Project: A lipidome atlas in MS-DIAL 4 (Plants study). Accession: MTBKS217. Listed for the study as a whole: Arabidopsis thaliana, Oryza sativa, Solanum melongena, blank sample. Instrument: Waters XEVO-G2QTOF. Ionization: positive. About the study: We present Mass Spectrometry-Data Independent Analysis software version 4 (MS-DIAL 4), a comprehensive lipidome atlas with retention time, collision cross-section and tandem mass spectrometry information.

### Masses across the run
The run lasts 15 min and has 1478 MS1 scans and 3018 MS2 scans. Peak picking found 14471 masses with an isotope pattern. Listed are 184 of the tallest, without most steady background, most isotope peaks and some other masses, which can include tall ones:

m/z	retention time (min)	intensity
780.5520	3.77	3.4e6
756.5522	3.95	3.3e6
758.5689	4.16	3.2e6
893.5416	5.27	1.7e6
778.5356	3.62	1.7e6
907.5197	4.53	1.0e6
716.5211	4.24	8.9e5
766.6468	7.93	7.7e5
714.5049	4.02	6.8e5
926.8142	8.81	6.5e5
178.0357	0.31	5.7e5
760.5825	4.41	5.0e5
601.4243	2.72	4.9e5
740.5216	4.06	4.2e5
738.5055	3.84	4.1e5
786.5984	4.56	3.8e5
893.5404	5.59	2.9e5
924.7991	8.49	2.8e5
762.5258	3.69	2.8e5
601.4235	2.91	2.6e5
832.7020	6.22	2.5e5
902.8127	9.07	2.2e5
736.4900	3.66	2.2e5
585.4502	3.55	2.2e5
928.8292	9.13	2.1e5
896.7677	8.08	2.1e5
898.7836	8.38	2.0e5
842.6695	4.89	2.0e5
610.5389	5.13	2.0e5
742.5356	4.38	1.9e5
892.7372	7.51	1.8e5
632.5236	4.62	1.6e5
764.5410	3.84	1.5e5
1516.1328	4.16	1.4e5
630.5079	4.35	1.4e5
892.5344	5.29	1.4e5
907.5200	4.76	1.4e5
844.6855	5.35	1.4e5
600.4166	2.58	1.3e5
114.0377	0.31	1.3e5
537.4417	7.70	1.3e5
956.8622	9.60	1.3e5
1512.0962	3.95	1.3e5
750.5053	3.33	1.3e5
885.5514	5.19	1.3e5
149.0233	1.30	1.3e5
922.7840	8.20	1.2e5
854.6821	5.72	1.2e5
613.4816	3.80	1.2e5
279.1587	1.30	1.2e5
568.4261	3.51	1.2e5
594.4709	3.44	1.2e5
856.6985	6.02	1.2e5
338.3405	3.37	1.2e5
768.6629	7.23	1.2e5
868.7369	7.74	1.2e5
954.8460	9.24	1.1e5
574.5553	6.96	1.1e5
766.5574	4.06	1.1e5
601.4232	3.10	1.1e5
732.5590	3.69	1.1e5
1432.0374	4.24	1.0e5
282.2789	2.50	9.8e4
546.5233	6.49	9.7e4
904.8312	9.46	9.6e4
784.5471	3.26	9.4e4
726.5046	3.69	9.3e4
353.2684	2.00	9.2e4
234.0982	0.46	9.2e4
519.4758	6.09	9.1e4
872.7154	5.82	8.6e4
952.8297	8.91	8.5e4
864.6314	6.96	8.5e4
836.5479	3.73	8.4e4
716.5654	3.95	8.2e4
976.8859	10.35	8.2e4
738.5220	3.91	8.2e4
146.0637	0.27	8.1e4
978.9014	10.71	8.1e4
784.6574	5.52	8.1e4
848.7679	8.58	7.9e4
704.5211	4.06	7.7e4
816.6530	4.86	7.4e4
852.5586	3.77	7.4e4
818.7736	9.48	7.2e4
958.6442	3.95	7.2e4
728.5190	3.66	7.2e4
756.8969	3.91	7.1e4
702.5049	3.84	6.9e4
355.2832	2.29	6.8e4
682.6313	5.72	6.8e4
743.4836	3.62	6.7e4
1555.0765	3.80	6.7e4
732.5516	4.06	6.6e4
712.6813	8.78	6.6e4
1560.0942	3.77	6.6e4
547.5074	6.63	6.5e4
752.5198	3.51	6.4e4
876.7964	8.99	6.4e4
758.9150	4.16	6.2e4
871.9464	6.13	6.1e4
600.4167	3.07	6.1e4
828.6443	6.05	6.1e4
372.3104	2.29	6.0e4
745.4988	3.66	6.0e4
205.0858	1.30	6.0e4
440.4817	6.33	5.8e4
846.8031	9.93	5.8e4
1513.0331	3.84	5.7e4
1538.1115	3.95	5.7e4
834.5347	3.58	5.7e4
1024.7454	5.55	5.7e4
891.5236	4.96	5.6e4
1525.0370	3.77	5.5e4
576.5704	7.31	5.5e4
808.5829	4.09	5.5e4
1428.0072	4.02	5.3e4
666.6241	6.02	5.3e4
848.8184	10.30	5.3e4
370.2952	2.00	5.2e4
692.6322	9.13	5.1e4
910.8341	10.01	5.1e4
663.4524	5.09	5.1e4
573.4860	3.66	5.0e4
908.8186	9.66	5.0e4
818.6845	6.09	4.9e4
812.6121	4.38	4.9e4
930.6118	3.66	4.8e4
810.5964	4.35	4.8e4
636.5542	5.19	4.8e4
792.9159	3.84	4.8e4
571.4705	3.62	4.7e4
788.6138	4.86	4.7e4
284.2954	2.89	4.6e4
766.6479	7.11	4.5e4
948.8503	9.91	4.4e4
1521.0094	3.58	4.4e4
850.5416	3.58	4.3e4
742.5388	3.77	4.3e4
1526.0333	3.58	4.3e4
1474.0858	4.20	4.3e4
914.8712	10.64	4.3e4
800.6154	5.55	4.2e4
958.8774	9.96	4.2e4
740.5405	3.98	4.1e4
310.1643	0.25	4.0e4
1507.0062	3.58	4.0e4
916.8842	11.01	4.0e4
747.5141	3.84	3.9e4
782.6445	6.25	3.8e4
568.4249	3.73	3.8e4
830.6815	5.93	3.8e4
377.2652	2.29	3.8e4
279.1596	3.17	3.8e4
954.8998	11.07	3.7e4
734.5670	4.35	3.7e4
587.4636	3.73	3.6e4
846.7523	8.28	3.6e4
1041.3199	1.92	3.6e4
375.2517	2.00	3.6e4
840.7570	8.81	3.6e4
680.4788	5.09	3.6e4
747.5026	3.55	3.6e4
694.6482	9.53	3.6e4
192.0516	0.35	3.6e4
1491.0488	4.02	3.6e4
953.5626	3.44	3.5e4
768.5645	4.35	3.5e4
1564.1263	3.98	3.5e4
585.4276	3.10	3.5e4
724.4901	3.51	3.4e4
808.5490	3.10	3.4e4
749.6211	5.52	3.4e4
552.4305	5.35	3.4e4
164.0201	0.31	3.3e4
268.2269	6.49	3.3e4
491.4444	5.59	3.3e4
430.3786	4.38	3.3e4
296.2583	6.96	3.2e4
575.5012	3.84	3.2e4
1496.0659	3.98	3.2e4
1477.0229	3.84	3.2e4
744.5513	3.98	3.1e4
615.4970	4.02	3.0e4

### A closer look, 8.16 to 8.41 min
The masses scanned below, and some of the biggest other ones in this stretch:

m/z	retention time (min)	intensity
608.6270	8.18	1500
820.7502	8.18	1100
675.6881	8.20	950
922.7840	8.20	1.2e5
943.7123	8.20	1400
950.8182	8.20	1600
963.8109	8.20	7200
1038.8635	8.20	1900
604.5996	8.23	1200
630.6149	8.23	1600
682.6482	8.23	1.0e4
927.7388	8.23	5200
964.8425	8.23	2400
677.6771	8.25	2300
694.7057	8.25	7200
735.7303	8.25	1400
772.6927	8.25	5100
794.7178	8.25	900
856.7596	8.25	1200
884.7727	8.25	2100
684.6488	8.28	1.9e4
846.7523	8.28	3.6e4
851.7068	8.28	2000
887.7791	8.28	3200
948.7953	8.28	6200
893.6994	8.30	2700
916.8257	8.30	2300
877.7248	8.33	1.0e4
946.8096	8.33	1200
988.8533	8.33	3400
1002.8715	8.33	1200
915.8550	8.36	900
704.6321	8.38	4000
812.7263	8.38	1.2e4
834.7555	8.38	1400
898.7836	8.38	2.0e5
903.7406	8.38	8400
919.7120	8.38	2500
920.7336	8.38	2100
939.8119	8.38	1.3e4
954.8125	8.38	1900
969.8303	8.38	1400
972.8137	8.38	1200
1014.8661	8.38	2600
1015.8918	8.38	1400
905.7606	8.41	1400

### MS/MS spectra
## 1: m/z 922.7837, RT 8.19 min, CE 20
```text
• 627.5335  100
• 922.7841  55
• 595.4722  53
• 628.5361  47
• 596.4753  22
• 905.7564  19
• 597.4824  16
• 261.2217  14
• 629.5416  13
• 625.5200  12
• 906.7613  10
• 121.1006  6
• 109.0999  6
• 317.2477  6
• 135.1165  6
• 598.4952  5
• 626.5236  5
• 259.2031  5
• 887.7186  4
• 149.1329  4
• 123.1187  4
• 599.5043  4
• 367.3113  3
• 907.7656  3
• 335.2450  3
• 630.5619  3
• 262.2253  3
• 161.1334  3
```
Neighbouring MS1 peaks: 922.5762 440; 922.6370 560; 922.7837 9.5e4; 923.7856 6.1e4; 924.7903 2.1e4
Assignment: The ion is C59H104NO6+. Confidence 1.00. Class: Glycerolipids.
Peaks:
  149.1329 C11H17+
  261.2217 C18H29O+
  317.2477 C21H33O2+
  595.4722 C39H63O4+
  625.5200 C41H69O4+
  627.5335 C41H71O4+
  905.7564 C59H101O6+ (NH3 lost)
  906.7613 C58H100NO6+ (CH4 lost)
  922.7841 C59H104NO6+ precursor

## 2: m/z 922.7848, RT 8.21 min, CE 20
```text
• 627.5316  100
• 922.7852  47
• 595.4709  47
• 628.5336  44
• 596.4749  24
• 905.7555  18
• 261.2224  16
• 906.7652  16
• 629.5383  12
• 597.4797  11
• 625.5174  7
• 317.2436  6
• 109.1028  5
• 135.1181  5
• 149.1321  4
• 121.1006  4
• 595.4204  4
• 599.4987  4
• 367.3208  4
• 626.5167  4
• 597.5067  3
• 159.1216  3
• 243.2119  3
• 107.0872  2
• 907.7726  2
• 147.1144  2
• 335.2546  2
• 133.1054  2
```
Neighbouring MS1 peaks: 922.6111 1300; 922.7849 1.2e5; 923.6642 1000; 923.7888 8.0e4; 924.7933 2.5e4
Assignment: The ion is C59H104NO6+.

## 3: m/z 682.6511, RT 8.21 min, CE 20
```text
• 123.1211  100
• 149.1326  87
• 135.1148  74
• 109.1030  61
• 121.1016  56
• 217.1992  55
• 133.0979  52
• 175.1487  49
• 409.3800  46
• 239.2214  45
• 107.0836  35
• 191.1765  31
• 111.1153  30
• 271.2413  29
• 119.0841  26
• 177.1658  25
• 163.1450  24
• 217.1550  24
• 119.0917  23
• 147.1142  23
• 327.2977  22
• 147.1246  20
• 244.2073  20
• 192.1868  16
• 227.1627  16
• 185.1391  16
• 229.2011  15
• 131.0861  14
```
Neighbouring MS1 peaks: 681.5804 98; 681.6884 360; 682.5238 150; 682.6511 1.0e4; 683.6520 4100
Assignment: Best ion formula, uncertain: C46H84NO2+. This scan alone may not settle the call. Some main peaks are unassigned, so the spectrum may be mixed.

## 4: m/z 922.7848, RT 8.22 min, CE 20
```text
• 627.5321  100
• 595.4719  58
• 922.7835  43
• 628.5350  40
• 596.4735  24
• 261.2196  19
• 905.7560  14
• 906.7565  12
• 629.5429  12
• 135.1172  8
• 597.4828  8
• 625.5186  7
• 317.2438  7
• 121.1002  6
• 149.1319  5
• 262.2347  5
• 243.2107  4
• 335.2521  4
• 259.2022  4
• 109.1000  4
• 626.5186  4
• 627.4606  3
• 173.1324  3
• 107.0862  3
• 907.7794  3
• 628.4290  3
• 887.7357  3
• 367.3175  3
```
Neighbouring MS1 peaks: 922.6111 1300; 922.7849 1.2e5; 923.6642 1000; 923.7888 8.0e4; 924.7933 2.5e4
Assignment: The ion is C59H104NO6+. This scan alone may not settle the call.

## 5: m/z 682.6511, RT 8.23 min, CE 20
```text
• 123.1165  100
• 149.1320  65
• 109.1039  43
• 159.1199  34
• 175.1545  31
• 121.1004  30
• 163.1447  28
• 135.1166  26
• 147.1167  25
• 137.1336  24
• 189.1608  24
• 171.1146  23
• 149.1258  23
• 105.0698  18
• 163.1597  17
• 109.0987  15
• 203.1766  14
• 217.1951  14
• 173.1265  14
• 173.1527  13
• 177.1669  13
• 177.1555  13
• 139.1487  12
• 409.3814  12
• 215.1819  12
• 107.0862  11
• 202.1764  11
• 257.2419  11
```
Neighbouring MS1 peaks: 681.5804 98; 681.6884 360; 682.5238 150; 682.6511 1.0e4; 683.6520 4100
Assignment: Best ion formula, uncertain: C46H84NO2+. This scan alone may not settle the call. Some main peaks are unassigned, so the spectrum may be mixed.

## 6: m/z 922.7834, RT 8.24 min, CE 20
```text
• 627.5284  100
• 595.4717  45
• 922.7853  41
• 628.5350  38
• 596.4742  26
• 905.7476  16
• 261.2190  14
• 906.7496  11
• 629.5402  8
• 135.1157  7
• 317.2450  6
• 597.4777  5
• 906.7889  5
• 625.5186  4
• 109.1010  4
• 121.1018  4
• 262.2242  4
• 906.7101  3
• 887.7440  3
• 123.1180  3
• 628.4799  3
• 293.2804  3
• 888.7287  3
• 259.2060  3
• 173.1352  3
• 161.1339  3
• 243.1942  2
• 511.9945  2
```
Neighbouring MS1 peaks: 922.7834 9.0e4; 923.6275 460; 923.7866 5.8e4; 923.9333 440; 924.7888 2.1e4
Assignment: The ion is C59H104NO6+.

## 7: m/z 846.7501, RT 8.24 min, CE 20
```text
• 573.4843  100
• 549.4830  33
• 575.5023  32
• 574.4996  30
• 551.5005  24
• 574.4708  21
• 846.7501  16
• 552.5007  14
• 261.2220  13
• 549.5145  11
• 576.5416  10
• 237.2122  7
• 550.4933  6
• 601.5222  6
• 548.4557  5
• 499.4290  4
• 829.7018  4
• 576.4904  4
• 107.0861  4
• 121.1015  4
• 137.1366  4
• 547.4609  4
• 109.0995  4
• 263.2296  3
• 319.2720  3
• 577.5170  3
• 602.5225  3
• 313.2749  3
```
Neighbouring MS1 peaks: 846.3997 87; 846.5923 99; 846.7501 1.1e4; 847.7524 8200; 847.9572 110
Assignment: [M+NH4]+ of TG 50:3, C53H96O6 (rule-based lipid annotation).
Peaks:
  261.2220 C18H29O+
  552.5007 C34H66NO4+
  574.4996 C37H66O4+•
  575.5023 C37H67O4+
  601.5222 C39H69O4+
  846.7501 C53H100NO6+ precursor

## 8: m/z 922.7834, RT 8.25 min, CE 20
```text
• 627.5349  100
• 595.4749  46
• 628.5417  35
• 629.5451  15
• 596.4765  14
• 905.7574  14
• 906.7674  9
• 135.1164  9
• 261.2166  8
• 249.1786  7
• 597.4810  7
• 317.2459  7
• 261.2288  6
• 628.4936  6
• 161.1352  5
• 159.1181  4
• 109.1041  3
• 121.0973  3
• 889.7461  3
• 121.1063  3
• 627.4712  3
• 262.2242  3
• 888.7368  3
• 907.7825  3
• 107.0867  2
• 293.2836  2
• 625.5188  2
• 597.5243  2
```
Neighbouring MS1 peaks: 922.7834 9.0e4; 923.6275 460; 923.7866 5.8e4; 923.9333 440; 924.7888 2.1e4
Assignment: Lipid: TG 56:7 (C59H100O6, [M+NH4]+).
Peaks:
  595.4749 C39H63O4+
  627.5349 C41H71O4+
  628.4936 C39H66NO5+
  628.5417 C41H72O4+•
  905.7574 C59H101O6+ (NH3 lost)

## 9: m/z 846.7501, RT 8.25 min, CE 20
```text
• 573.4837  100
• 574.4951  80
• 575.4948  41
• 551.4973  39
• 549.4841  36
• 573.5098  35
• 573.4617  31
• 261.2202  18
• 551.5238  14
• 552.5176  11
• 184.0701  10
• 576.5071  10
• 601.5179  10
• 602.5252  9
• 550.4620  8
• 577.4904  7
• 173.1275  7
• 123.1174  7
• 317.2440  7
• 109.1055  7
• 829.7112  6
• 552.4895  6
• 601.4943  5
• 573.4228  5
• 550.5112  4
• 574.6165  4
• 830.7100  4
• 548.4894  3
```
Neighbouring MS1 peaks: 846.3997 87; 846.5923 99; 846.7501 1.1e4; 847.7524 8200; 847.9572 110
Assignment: The ion is C53H100NO6+. This scan alone may not settle the call.

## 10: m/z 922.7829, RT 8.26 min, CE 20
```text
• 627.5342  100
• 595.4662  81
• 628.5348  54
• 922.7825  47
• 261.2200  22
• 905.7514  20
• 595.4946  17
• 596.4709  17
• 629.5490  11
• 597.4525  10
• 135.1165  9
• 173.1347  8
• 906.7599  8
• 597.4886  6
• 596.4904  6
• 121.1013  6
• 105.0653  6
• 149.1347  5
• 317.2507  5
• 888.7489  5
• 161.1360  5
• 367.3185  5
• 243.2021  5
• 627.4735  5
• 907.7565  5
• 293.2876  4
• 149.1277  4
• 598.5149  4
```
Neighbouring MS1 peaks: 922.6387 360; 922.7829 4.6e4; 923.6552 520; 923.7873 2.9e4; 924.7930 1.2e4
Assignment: The ion is C59H104NO6+. Confidence 1.00. Class: Glycerolipids.
Peaks:
  595.4946 C36H67O6+
  596.4904 C35H66NO6+
  597.4525 C38H61O5+
  597.4886 C39H65O4+
  627.5342 C41H71O4+
  628.5348 C40H70NO4+
  629.5490 C41H73O4+
  888.7489 C58H98NO5+
  906.7599 C58H100NO6+ (CH4 lost)
  922.7825 C59H104NO6+ precursor

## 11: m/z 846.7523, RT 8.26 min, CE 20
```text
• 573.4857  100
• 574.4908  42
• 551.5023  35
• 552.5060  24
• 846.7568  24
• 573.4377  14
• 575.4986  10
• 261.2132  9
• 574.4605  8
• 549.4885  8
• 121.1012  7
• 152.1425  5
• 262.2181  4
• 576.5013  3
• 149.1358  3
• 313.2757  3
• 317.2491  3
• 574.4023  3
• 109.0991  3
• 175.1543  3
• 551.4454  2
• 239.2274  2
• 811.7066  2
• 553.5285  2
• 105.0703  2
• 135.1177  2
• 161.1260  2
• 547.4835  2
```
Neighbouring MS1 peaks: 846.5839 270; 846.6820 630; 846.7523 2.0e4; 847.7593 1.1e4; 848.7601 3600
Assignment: Lipid: TG 50:3 (C53H96O6, [M+NH4]+).
Peaks:
  549.4885 C35H65O4+
  551.5023 C35H67O4+
  846.7568 C53H100NO6+ precursor

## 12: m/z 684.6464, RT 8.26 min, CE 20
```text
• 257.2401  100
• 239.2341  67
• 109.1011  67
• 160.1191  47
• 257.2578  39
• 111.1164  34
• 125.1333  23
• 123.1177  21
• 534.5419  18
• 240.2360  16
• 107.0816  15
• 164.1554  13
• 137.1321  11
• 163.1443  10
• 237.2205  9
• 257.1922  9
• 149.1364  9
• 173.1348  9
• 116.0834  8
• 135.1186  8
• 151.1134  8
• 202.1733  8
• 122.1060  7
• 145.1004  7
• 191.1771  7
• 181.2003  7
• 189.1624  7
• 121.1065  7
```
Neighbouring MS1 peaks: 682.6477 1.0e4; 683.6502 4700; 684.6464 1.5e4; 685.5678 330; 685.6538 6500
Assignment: Best ion formula, uncertain: C42H86NO5+. Some main peaks are unassigned, so the spectrum may be mixed.

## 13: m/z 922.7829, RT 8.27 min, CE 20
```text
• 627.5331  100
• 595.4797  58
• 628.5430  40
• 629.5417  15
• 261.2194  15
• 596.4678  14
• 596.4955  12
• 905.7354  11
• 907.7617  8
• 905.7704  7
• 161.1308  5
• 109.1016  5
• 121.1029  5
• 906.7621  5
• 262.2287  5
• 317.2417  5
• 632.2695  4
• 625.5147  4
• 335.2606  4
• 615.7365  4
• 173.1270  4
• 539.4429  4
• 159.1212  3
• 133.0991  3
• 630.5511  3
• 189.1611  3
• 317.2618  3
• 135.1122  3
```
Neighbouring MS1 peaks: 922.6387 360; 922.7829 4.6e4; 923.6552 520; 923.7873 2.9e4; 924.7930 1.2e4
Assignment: The ion is C59H104NO6+. Confidence 0.98. Class: Glycerolipids. This scan alone may not settle the call.
Peaks:
  109.1016 C8H13+
  335.2606 C21H35O3+
  595.4797 C35H65NO6+•
  596.4678 C38H62NO4+
  627.5331 C41H71O4+
  628.5430 C41H72O4+•
  629.5417 C40H71NO4+•
  906.7621 C58H100NO6+ (CH4 lost)

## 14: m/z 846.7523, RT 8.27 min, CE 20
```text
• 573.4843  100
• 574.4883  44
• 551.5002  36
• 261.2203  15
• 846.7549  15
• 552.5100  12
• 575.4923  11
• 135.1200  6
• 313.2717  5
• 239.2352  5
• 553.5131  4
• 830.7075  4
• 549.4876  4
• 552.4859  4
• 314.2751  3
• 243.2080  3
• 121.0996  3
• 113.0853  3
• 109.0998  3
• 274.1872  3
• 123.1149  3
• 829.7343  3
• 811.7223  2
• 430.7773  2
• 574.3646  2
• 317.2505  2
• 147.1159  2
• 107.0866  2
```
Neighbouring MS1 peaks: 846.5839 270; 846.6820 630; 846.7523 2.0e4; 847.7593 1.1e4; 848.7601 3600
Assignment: The ion is C53H100NO6+. This scan alone may not settle the call.

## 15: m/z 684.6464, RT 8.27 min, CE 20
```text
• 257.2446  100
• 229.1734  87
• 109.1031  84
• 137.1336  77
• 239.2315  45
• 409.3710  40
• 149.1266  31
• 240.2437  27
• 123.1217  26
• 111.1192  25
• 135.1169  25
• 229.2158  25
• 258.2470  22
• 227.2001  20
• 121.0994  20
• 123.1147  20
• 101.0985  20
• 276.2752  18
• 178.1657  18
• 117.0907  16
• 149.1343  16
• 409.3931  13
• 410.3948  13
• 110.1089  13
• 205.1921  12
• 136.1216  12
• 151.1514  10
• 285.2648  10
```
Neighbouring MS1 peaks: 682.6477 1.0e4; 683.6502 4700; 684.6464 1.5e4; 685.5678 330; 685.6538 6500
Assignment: Best ion formula, uncertain: C42H86NO5+. Some main peaks are unassigned, so the spectrum may be mixed.

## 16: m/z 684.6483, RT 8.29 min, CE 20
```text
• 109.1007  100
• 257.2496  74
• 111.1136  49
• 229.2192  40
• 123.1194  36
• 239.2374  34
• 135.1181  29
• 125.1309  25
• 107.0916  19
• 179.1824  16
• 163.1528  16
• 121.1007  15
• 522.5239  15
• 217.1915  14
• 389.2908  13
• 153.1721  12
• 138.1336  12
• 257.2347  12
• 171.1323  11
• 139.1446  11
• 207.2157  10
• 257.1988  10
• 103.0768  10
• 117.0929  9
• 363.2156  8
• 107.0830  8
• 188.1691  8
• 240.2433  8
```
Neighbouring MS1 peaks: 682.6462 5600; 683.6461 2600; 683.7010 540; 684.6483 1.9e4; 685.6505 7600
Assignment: Best ion formula, uncertain: C42H86NO5+. Confidence 0.77.
Peaks:
  109.1007 C8H13+
  239.2374 C16H31O+
  257.2496 C16H33O2+
  522.5239 C34H68NO2+

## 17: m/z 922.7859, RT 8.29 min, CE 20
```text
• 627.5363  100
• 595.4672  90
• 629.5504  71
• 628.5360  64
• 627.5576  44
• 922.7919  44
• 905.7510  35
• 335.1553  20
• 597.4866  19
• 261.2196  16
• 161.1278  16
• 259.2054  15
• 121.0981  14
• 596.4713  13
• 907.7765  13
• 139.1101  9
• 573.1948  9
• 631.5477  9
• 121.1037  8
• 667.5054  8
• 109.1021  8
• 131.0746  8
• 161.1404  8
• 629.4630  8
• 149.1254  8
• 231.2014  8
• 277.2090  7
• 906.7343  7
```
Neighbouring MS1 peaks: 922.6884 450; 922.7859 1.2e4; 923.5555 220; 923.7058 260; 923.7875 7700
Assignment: The ion is C59H104NO6+. Confidence 1.00. Class: Glycerolipids.
Peaks:
  109.1021 C8H13+
  259.2054 C18H27O+
  597.4866 C39H65O4+
  627.5363 C41H71O4+
  627.5576 C38H75O6+
  628.5360 C40H70NO4+
  629.5504 C41H73O4+
  631.5477 C44H71O2+
  922.7919 C59H104NO6+ precursor

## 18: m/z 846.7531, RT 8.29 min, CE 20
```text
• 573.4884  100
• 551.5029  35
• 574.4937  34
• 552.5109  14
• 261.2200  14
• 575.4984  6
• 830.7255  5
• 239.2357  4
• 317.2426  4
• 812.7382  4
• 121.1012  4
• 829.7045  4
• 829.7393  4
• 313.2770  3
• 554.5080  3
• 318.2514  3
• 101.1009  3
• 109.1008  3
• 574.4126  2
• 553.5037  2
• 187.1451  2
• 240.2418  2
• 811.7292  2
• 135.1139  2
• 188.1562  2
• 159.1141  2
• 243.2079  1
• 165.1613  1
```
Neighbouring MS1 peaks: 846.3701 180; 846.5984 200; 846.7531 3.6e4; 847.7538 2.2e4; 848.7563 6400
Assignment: Lipid: TG 50:3 (C53H96O6, [M+NH4]+).
Peaks:
  551.5029 C35H67O4+
  573.4884 C37H65O4+
  830.7255 C52H96NO6+ (CH4 lost)

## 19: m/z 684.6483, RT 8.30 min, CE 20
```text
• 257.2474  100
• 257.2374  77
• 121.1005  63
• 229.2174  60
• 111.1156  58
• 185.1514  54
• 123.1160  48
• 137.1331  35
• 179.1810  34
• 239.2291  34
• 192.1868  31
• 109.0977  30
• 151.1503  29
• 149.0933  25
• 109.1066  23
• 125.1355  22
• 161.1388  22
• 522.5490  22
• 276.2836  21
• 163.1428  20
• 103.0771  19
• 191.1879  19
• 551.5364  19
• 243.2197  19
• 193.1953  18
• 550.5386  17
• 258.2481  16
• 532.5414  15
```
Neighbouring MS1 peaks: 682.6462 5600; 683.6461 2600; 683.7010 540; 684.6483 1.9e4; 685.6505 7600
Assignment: Best ion formula, uncertain: C42H86NO5+.

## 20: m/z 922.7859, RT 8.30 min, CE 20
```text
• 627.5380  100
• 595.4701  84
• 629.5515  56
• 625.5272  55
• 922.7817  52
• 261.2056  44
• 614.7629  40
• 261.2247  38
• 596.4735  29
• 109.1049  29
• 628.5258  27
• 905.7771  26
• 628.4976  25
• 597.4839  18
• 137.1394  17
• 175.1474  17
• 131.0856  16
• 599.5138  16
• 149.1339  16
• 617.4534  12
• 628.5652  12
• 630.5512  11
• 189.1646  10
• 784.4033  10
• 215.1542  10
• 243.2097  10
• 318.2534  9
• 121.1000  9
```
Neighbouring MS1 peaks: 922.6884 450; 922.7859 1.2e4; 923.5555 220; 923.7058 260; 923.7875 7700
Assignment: Formula only (level 4): ion C59H104NO6+; adduct uncertain.
Peaks:
  131.0856 C10H11+
  149.1339 C11H17+
  189.1646 C14H21+
  261.2056 C14H29O4+
  595.4701 C39H63O4+
  627.5380 C41H71O4+
  628.4976 C39H66NO5+
  629.5515 C41H73O4+
  630.5512 C40H72NO4+
  922.7817 C59H104NO6+ precursor

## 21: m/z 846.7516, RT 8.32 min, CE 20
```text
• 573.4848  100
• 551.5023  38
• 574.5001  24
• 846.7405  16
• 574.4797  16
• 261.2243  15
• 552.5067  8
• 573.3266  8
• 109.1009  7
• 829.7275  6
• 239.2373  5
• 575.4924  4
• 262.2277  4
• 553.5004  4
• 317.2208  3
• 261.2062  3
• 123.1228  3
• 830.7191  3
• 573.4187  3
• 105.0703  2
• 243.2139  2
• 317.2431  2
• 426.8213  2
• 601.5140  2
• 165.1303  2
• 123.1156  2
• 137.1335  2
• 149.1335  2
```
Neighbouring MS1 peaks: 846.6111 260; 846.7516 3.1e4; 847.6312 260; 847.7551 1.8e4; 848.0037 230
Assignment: Level 3: TG 50:3 | C53H96O6 | [M+NH4]+.
Peaks:
  109.1009 C8H13+
  239.2373 C16H31O+
  551.5023 C35H67O4+
  574.5001 C37H66O4+•
  829.7275 C53H97O6+ (NH3 lost)

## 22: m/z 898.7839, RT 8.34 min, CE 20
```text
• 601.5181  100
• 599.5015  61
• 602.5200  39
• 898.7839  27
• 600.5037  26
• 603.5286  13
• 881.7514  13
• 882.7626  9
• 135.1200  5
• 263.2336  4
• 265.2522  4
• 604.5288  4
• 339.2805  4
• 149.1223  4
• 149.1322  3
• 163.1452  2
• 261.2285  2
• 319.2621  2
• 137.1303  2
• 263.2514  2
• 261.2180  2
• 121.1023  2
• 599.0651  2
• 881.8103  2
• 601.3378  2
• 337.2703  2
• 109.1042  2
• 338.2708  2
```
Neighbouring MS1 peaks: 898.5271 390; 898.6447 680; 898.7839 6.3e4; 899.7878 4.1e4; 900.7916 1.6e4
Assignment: The ion is C57H104NO6+. Confidence 1.00. Class: Glycerolipids.
Peaks:
  599.5015 C39H67O4+
  601.5181 C39H69O4+
  882.7626 C56H100NO6+ (CH4 lost)
  898.7839 C57H104NO6+ precursor

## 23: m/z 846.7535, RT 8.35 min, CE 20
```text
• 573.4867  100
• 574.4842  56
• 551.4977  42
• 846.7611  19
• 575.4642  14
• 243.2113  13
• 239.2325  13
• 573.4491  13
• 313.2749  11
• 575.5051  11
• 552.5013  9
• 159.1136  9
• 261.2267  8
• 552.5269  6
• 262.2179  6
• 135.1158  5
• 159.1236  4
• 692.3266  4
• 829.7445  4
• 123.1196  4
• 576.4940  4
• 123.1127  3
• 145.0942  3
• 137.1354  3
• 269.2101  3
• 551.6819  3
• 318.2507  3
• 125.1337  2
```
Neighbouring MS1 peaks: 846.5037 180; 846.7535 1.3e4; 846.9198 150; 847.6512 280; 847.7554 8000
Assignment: The ion is C53H100NO6+. Confidence 1.00. Class: Glycerolipids.
Peaks:
  243.2113 C18H27+
  262.2179 C17H28NO+
  313.2749 C19H37O3+
  573.4867 C37H65O4+
  574.4842 C36H64NO4+
  575.5051 C37H67O4+
  846.7611 C53H100NO6+ precursor

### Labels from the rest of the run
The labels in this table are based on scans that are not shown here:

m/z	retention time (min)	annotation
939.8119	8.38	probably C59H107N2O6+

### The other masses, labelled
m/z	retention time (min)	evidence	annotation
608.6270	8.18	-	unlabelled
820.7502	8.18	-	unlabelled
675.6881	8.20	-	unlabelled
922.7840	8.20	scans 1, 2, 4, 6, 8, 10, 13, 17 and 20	TG 56:7, C59H100O6 [M+NH4]+
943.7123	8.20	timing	probably [M+K]+ of the molecule that gives 922.7840 (TG 56:7)
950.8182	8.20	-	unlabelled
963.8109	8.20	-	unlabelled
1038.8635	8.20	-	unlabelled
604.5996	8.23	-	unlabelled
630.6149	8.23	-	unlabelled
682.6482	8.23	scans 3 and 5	tentatively C46H84NO2+ (the spectrum may be mixed)
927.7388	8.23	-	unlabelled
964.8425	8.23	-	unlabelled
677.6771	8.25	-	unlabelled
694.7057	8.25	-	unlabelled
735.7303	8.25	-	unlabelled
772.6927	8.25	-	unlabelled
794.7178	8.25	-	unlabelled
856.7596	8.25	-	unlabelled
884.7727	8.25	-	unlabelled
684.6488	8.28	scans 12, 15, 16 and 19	tentatively C42H86NO5+ (the spectrum may be mixed)
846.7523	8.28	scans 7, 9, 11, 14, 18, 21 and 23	TG 50:3, C53H96O6 [M+NH4]+
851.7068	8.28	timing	probably [M+Na]+ of the molecule that gives 846.7523 (TG 50:3)
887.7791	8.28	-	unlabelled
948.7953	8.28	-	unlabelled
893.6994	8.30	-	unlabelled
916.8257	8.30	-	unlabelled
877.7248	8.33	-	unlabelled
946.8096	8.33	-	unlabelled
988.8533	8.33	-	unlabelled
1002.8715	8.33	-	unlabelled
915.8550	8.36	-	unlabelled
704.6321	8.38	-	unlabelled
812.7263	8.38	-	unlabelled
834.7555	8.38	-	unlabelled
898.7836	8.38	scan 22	C57H104NO6+, which with 903.7406 and 919.7120 fits [M+NH4]+ of C57H100O6
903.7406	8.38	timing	probably [M+Na]+ of the molecule that gives 898.7836 (C57H100O6)
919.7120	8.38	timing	probably [M+K]+ of the molecule that gives 898.7836 (C57H100O6)
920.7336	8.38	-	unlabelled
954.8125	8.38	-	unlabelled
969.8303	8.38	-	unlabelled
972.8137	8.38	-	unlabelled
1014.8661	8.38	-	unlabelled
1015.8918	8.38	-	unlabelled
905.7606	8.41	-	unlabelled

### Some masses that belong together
- At 8.20 min, 2 masses probably come from one molecule, TG 56:7 (C59H100O6): 922.7840 [M+NH4]+ and 943.7123 [M+K]+.
- At 8.28 min, 2 masses probably come from one molecule, TG 50:3 (C53H96O6): 846.7523 [M+NH4]+ and 851.7068 [M+Na]+.
- At 8.38 min, 3 masses probably come from one molecule, C57H100O6: 898.7836 [M+NH4]+, 903.7406 [M+Na]+ and 919.7120 [M+K]+.